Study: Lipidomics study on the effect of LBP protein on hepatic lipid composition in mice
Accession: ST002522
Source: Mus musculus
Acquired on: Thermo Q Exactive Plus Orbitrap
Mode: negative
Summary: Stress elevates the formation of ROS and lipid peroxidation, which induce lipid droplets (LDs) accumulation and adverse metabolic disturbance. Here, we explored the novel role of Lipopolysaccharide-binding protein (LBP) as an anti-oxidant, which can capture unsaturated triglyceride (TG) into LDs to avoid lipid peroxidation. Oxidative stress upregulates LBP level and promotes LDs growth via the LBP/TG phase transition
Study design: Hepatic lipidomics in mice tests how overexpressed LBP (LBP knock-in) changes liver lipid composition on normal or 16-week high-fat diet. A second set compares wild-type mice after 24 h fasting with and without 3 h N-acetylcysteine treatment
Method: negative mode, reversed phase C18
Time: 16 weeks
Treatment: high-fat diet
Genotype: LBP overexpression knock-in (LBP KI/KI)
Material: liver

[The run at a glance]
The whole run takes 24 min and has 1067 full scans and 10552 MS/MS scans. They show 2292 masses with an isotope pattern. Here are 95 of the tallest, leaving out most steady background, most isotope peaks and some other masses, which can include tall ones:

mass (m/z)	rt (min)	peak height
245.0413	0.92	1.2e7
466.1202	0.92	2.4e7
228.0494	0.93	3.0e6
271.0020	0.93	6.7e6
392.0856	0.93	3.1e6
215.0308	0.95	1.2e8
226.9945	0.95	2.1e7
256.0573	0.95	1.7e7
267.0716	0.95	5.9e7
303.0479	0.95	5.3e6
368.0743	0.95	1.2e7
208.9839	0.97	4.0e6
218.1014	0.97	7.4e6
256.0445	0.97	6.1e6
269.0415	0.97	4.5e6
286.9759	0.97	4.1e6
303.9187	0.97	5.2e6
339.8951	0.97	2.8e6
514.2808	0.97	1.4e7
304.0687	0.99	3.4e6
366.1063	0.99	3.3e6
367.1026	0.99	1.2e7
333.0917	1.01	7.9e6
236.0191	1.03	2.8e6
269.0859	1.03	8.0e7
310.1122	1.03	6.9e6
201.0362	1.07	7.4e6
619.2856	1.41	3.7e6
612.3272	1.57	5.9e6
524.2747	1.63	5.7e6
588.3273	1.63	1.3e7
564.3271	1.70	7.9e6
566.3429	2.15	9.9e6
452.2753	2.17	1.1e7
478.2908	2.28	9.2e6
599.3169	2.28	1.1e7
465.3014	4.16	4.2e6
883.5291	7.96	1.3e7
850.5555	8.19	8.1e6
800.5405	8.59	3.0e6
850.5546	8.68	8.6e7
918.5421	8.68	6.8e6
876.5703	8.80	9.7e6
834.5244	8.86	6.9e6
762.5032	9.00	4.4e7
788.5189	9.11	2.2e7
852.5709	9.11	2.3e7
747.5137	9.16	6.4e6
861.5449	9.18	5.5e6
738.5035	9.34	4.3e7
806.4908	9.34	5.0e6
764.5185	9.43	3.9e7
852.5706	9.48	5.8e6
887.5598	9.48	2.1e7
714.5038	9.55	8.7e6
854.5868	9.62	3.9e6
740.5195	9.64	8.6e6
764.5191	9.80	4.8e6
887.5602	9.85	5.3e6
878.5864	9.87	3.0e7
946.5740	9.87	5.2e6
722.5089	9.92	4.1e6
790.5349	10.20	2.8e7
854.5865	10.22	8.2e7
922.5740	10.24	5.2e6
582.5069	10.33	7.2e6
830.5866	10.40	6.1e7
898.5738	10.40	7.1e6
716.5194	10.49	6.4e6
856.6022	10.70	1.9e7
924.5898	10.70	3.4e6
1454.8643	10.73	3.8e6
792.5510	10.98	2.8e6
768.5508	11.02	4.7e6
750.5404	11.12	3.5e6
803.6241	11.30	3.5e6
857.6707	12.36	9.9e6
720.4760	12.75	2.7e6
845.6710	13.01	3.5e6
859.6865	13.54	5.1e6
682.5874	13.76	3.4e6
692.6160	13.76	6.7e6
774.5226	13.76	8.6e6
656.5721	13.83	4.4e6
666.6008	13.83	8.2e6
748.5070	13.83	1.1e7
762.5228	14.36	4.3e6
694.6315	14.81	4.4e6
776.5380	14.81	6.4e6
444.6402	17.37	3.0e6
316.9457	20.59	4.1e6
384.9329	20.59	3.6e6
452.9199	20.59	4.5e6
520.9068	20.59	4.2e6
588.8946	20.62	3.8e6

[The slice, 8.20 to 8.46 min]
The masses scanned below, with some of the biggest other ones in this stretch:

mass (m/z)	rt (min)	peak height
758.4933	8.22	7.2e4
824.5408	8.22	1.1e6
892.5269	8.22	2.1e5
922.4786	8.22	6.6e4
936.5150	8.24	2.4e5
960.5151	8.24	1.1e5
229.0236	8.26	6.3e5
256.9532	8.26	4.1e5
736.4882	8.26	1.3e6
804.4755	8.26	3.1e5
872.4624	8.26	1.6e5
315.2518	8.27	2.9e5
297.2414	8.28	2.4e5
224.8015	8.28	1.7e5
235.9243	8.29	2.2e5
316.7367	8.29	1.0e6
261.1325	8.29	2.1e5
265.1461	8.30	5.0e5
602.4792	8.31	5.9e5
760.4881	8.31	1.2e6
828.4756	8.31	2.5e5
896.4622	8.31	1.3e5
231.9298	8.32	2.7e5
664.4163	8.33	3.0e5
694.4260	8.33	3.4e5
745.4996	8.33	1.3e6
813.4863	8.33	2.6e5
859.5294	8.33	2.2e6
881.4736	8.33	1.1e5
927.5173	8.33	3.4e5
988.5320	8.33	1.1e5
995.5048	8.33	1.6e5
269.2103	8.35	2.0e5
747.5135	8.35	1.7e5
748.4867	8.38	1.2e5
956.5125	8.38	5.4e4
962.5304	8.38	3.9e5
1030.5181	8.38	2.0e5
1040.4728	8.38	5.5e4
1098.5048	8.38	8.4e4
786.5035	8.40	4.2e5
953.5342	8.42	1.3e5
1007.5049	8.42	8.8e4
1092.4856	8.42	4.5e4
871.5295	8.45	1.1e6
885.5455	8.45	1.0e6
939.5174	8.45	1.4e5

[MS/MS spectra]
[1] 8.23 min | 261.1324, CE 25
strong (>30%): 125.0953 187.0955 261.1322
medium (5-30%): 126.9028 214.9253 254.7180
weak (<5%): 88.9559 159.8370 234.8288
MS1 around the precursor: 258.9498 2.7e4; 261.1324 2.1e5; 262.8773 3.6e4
Tentative composition C12H21O6-. A better scan would help confirm this.
Assigned peaks:
- 261.1322 precursor
- 187.0955 C9H15O4- (loss of C3H6O2)
- 125.0953 C8H13O-

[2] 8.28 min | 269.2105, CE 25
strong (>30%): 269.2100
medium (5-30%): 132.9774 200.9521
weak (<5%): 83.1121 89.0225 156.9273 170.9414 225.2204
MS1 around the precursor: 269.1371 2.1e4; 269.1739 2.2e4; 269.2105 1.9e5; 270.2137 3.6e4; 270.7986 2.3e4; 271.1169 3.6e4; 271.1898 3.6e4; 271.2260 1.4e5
Ion formula C16H29O3-; adduct and structure open. A better scan would help confirm this.

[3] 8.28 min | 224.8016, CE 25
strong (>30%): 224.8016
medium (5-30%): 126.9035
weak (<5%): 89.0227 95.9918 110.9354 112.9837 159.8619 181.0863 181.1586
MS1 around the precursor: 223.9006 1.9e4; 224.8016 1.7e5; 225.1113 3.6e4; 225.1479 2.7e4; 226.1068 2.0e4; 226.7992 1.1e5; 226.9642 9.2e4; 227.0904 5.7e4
Likely inorganic or metal-containing ion. A better scan would help confirm this.

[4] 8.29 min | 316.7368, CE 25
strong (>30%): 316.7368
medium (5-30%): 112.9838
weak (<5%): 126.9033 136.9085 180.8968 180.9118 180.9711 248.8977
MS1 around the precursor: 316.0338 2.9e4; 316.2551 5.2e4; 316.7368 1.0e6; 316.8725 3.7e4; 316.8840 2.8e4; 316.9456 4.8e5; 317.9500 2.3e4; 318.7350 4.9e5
Likely inorganic or metal-containing ion.

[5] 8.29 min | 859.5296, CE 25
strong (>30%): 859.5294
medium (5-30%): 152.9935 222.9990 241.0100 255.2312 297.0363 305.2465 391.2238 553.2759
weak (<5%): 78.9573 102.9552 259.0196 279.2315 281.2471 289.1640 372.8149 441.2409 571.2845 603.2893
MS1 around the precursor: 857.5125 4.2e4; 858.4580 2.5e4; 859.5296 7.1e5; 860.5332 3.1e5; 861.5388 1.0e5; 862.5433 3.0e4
The fragments point to phosphatidylinositol: PI 16:0_20:3, C45H81O13P, [M-H]-.
Assigned peaks:
- 859.5294 precursor
- 603.2893 C29H48O11P-
- 571.2845 C25H48O12P-
- 553.2759 C25H46O11P-
- 441.2409 C30H33O3-
- 305.2465 C20H33O2-
- 297.0363 C9H14O9P-
- 289.1640 C14H25O6-
- 281.2471 C18H33O2-
- 279.2315 C18H31O2-
- 259.0196 C6H12O9P-
- 255.2312 C16H31O2-
- 241.0100 C6H10O8P-
- 222.9990 C6H8O7P-

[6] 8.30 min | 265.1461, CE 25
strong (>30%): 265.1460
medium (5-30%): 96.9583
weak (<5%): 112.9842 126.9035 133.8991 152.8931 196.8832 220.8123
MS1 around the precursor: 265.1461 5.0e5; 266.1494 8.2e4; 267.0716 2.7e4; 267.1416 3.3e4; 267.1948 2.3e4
Likely inorganic or metal-containing ion.

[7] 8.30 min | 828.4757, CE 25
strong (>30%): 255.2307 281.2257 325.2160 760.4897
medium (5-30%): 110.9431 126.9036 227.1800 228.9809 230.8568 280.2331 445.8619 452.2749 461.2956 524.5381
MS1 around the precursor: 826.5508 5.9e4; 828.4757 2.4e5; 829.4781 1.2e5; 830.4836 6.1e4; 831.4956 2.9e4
Likely the lipid PS 38:6 (C44H74NO10P, [M+Na-2H]-). Another ion of the same compound would help confirm this.
Assigned peaks:
- 281.2257 C21H29-
- 255.2307 C16H31O2-

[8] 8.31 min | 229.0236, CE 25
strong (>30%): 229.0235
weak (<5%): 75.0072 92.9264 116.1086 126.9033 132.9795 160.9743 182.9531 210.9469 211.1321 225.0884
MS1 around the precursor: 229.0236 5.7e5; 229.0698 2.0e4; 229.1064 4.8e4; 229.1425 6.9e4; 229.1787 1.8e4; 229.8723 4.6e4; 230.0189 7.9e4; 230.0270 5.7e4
Likely inorganic or metal-containing ion.

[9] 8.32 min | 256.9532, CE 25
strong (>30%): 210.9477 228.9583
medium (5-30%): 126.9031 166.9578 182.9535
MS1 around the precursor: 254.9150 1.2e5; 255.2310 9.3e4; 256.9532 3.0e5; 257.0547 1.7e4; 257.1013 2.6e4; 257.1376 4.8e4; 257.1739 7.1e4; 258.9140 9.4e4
Likely inorganic or metal-containing ion.

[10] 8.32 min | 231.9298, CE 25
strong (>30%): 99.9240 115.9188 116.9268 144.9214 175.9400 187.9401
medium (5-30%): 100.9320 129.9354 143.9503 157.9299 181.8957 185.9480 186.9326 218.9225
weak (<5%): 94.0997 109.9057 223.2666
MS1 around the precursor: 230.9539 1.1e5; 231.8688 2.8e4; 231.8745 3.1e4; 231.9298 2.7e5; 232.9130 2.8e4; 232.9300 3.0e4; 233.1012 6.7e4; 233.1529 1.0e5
Likely inorganic or metal-containing ion.

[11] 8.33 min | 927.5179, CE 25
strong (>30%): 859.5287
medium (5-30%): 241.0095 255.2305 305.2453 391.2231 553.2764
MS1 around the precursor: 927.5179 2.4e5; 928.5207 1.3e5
Elutes with scan 5, and together they fit one molecule, C45H81O13P, as [M-H]- there and [M-H+HCOONa]- here. Likely the lipid PI 36:3 (C45H81O13P, [M-H+HCOONa]-). Another ion of the same compound would help confirm this.
Assigned peaks:
- 859.5287 C45H80O13P- (loss of CHNaO2)
- 305.2453 C20H33O2-
- 255.2305 C16H31O2-

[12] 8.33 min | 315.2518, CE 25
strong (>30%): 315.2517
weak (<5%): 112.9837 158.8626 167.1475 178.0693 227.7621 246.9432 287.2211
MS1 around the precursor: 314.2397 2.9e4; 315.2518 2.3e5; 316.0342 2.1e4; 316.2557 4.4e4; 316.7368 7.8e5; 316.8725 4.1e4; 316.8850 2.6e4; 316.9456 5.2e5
Ion formula C18H35O4-; adduct and structure open. A better scan would help confirm this.

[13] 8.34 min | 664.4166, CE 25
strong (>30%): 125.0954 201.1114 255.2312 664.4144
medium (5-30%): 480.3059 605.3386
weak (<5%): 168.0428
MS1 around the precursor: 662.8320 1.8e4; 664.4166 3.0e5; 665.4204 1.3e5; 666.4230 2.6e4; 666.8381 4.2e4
Ion C33H63NO10P-, likely [M-H]- of C33H64NO10P; structure open. Class: Glycerophospholipids.
Assigned peaks:
- 664.4144 precursor
- 480.3059 C23H47NO7P-
- 255.2312 C16H31O2-
- 201.1114 C10H17O4-
- 168.0428 C4H11NO4P-
- 125.0954 C8H13O-

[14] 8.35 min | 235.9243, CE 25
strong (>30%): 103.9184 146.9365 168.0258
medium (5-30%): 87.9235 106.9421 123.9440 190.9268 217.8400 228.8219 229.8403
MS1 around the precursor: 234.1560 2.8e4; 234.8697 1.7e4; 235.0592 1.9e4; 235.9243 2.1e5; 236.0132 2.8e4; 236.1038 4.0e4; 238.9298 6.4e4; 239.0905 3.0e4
Likely inorganic or metal-containing ion.

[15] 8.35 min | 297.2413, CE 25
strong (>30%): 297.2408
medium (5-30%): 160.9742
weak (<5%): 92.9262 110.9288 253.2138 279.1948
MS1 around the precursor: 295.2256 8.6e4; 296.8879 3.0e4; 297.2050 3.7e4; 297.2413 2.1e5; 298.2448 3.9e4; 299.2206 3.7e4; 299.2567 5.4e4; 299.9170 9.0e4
Tentative composition C18H33O3-. A better scan would help confirm this.

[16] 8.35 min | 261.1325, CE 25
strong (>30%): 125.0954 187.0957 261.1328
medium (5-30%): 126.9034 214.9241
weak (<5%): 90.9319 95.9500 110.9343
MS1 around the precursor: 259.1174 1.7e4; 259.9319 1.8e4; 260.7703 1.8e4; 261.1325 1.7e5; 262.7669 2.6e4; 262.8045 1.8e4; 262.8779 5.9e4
Ion formula C12H21O6-; adduct and structure open. Class: Hydroxy acids and derivatives. A better scan would help confirm this.
Assigned peaks:
- 261.1328 precursor
- 187.0957 C9H15O4- (loss of C3H6O2)
- 125.0954 C8H13O-

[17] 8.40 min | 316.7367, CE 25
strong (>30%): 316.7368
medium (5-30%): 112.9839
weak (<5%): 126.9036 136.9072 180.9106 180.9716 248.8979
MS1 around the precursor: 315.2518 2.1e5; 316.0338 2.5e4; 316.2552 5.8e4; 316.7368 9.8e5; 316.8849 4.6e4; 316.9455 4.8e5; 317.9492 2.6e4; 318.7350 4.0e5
Likely inorganic or metal-containing ion.

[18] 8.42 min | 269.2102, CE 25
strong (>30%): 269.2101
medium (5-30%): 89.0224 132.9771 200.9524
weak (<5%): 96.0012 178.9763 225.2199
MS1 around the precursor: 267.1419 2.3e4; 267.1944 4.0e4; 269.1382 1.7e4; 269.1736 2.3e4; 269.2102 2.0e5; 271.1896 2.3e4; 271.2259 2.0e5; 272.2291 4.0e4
Ion formula C16H29O3-; adduct and structure open. A better scan would help confirm this.

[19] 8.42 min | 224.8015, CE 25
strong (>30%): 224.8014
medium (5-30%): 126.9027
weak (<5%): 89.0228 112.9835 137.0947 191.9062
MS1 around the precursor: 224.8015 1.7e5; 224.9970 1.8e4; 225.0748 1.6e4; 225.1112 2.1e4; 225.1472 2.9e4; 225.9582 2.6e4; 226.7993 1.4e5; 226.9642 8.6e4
Likely inorganic or metal-containing ion.

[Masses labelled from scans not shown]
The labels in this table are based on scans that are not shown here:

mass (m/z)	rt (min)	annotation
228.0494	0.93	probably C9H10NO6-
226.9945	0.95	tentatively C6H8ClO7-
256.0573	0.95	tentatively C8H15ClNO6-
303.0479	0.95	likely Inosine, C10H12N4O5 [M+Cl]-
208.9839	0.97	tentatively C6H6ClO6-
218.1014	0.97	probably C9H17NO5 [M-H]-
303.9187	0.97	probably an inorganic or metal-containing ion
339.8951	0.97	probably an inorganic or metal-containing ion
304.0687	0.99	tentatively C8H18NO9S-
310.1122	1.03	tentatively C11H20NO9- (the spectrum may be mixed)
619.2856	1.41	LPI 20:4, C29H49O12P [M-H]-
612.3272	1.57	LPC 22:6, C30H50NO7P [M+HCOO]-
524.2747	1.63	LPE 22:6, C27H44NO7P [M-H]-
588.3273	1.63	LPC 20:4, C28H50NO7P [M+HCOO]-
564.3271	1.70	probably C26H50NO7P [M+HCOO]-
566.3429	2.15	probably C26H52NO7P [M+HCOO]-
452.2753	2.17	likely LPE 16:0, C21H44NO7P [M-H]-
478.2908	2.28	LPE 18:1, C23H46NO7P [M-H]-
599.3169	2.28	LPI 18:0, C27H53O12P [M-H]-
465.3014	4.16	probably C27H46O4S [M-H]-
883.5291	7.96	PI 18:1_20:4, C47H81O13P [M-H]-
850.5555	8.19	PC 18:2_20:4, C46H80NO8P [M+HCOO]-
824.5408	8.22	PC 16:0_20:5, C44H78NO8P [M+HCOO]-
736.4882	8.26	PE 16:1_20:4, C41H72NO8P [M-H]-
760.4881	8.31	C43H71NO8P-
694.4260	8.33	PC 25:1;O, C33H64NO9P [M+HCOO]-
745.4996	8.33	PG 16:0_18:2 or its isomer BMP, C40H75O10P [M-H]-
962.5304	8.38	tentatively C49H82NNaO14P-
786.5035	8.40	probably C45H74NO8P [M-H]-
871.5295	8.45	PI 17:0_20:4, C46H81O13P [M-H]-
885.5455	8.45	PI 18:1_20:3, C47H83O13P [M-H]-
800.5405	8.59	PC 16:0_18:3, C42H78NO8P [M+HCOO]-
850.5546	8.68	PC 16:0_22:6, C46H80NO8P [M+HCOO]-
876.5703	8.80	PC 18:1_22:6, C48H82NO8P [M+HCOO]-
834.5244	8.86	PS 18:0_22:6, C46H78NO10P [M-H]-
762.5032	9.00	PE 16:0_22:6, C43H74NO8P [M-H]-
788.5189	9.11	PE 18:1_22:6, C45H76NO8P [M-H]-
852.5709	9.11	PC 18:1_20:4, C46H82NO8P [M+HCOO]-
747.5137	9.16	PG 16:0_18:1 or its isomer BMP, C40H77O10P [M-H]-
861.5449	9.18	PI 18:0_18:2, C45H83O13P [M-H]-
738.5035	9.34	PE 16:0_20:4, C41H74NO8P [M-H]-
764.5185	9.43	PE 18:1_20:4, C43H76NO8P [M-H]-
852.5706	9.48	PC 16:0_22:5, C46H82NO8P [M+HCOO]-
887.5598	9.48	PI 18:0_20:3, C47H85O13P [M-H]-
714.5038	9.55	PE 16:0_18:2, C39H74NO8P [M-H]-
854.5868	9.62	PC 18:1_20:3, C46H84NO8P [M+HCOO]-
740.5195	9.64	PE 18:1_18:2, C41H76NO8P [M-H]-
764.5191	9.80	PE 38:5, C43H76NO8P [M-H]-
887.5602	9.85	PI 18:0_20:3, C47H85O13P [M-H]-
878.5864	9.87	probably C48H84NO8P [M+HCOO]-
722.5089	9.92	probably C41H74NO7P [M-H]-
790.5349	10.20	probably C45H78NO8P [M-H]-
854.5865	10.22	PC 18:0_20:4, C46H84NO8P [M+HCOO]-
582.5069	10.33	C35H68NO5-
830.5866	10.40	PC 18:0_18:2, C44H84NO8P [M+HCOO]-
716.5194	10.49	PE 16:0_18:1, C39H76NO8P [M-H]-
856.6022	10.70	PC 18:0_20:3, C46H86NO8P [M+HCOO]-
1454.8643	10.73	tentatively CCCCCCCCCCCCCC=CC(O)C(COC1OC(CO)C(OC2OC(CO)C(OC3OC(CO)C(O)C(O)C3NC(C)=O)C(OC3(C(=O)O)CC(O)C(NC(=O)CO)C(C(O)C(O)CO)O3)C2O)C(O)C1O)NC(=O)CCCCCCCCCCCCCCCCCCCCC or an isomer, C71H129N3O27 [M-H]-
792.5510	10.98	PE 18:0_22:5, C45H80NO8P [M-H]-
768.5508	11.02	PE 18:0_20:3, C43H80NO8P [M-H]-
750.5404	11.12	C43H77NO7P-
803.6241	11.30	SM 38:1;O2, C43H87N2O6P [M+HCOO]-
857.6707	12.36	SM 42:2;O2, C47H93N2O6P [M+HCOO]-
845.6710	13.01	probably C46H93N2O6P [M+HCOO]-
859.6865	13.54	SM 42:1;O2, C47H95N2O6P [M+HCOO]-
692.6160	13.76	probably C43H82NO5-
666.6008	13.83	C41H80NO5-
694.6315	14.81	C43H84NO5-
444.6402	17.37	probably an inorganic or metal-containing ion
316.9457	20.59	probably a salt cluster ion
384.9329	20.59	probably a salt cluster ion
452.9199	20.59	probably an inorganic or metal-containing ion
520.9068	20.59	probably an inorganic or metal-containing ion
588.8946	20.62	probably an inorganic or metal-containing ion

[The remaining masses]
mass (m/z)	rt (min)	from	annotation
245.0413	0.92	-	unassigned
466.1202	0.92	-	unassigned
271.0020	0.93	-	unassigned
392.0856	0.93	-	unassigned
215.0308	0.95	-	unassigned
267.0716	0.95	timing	probably [M-H]- of the molecule that gives 303.0479 (likely Inosine)
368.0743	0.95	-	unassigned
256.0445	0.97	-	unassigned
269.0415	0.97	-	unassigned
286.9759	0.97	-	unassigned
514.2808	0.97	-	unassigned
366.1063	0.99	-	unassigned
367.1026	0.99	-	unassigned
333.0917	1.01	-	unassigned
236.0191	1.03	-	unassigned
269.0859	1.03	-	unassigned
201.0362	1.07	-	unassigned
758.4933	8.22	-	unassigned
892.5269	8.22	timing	probably [M+HCOO+HCOONa]- of the molecule that gives 824.5408 (PC 16:0_20:5)
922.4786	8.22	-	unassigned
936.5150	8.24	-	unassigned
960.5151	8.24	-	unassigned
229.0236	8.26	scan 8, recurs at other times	probably an inorganic or metal-containing ion (perhaps background, or a peak's tail)
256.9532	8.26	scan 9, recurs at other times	probably an inorganic or metal-containing ion (perhaps background, or a peak's tail)
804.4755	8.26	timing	probably [M-H+HCOONa]- of the molecule that gives 736.4882 (PE 16:1_20:4)
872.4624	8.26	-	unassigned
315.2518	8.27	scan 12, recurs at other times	probably C18H35O4- (perhaps background, or a peak's tail)
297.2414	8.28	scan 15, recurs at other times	tentatively C18H33O3- (perhaps background, or a peak's tail)
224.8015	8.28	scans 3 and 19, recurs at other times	probably an inorganic or metal-containing ion (perhaps background, or a peak's tail)
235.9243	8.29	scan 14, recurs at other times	probably an inorganic or metal-containing ion (perhaps background, or a peak's tail)
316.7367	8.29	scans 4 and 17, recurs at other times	probably an inorganic or metal-containing ion (perhaps background, or a peak's tail)
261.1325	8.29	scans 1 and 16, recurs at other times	tentatively C12H21O6- (perhaps background, or a peak's tail)
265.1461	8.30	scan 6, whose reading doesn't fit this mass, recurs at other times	unassigned (perhaps background, or a peak's tail)
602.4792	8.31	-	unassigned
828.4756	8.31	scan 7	likely PS 38:6, C44H74NO10P [M+Na-2H]-
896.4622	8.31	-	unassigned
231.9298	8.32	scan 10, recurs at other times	probably an inorganic or metal-containing ion (perhaps background, or a peak's tail)
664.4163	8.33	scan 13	probably C33H64NO10P [M-H]-
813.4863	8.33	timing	probably [M-H+HCOONa]- of the molecule that gives 745.4996 (PG 16:0_18:2 or its isomer BMP)
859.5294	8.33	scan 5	PI 16:0_20:3, C45H81O13P [M-H]-
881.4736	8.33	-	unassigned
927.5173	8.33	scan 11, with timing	probably [M-H+HCOONa]- of the molecule that gives 859.5294 (PI 16:0_20:3)
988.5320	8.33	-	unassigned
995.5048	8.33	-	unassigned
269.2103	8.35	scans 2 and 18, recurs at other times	probably C16H29O3- (perhaps background, or a peak's tail)
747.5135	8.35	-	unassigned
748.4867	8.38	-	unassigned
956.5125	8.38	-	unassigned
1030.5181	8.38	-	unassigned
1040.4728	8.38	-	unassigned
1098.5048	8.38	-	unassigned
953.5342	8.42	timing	probably [M-H+CH3COONa]- of the molecule that gives 871.5295 (PI 17:0_20:4)
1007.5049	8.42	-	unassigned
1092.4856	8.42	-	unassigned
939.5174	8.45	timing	probably [M-H+HCOONa]- of the molecule that gives 871.5295 (PI 17:0_20:4)
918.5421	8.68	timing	probably [M+HCOO+HCOONa]- of the molecule that gives 850.5546 (PC 16:0_22:6)
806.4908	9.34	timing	probably [M-H+HCOONa]- of the molecule that gives 738.5035 (PE 16:0_20:4)
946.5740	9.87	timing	probably [M+HCOO+HCOONa]- of the molecule that gives 878.5864 (C48H84NO8P)
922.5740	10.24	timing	probably [M+HCOO+HCOONa]- of the molecule that gives 854.5865 (PC 18:0_20:4)
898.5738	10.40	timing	probably [M+HCOO+HCOONa]- of the molecule that gives 830.5866 (PC 18:0_18:2)
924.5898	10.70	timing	probably [M+HCOO+HCOONa]- of the molecule that gives 856.6022 (PC 18:0_20:3)
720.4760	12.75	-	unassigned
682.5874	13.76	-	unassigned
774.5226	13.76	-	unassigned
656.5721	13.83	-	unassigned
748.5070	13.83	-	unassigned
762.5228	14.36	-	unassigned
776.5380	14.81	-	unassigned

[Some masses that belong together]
- At 0.95 min, 2 masses probably come from one molecule, likely Inosine (C10H12N4O5): 303.0479 [M+Cl]- and 267.0716 [M-H]-.
- At 8.22 min, 2 masses probably come from one molecule, PC 16:0_20:5 (C44H78NO8P): 824.5408 [M+HCOO]- and 892.5269 [M+HCOO+HCOONa]-.
- At 8.26 min, 2 masses probably come from one molecule, PE 16:1_20:4 (C41H72NO8P): 736.4882 [M-H]- and 804.4755 [M-H+HCOONa]-.
- At 8.33 min, 2 masses probably come from one molecule, PI 16:0_20:3 (C45H81O13P): 859.5294 [M-H]- and 927.5173 [M-H+HCOONa]-.
- At 8.33 min, 2 masses probably come from one molecule, PG 16:0_18:2 or its isomer BMP (C40H75O10P): 745.4996 [M-H]- and 813.4863 [M-H+HCOONa]-.
- At 8.45 min, 3 masses probably come from one molecule, PI 17:0_20:4 (C46H81O13P): 871.5295 [M-H]-, 939.5174 [M-H+HCOONa]- and 953.5342 [M-H+CH3COONa]-.
- At 8.68 min, 2 masses probably come from one molecule, PC 16:0_22:6 (C46H80NO8P): 850.5546 [M+HCOO]- and 918.5421 [M+HCOO+HCOONa]-.
- At 9.34 min, 2 masses probably come from one molecule, PE 16:0_20:4 (C41H74NO8P): 738.5035 [M-H]- and 806.4908 [M-H+HCOONa]-.
- At 9.87 min, 2 masses probably come from one molecule, C48H84NO8P: 878.5864 [M+HCOO]- and 946.5740 [M+HCOO+HCOONa]-.
- At 10.22 min, 2 masses probably come from one molecule, PC 18:0_20:4 (C46H84NO8P): 854.5865 [M+HCOO]- and 922.5740 [M+HCOO+HCOONa]-.
- At 10.40 min, 2 masses probably come from one molecule, PC 18:0_18:2 (C44H84NO8P): 830.5866 [M+HCOO]- and 898.5738 [M+HCOO+HCOONa]-.
- At 10.70 min, 2 masses probably come from one molecule, PC 18:0_20:3 (C46H86NO8P): 856.6022 [M+HCOO]- and 924.5898 [M+HCOO+HCOONa]-.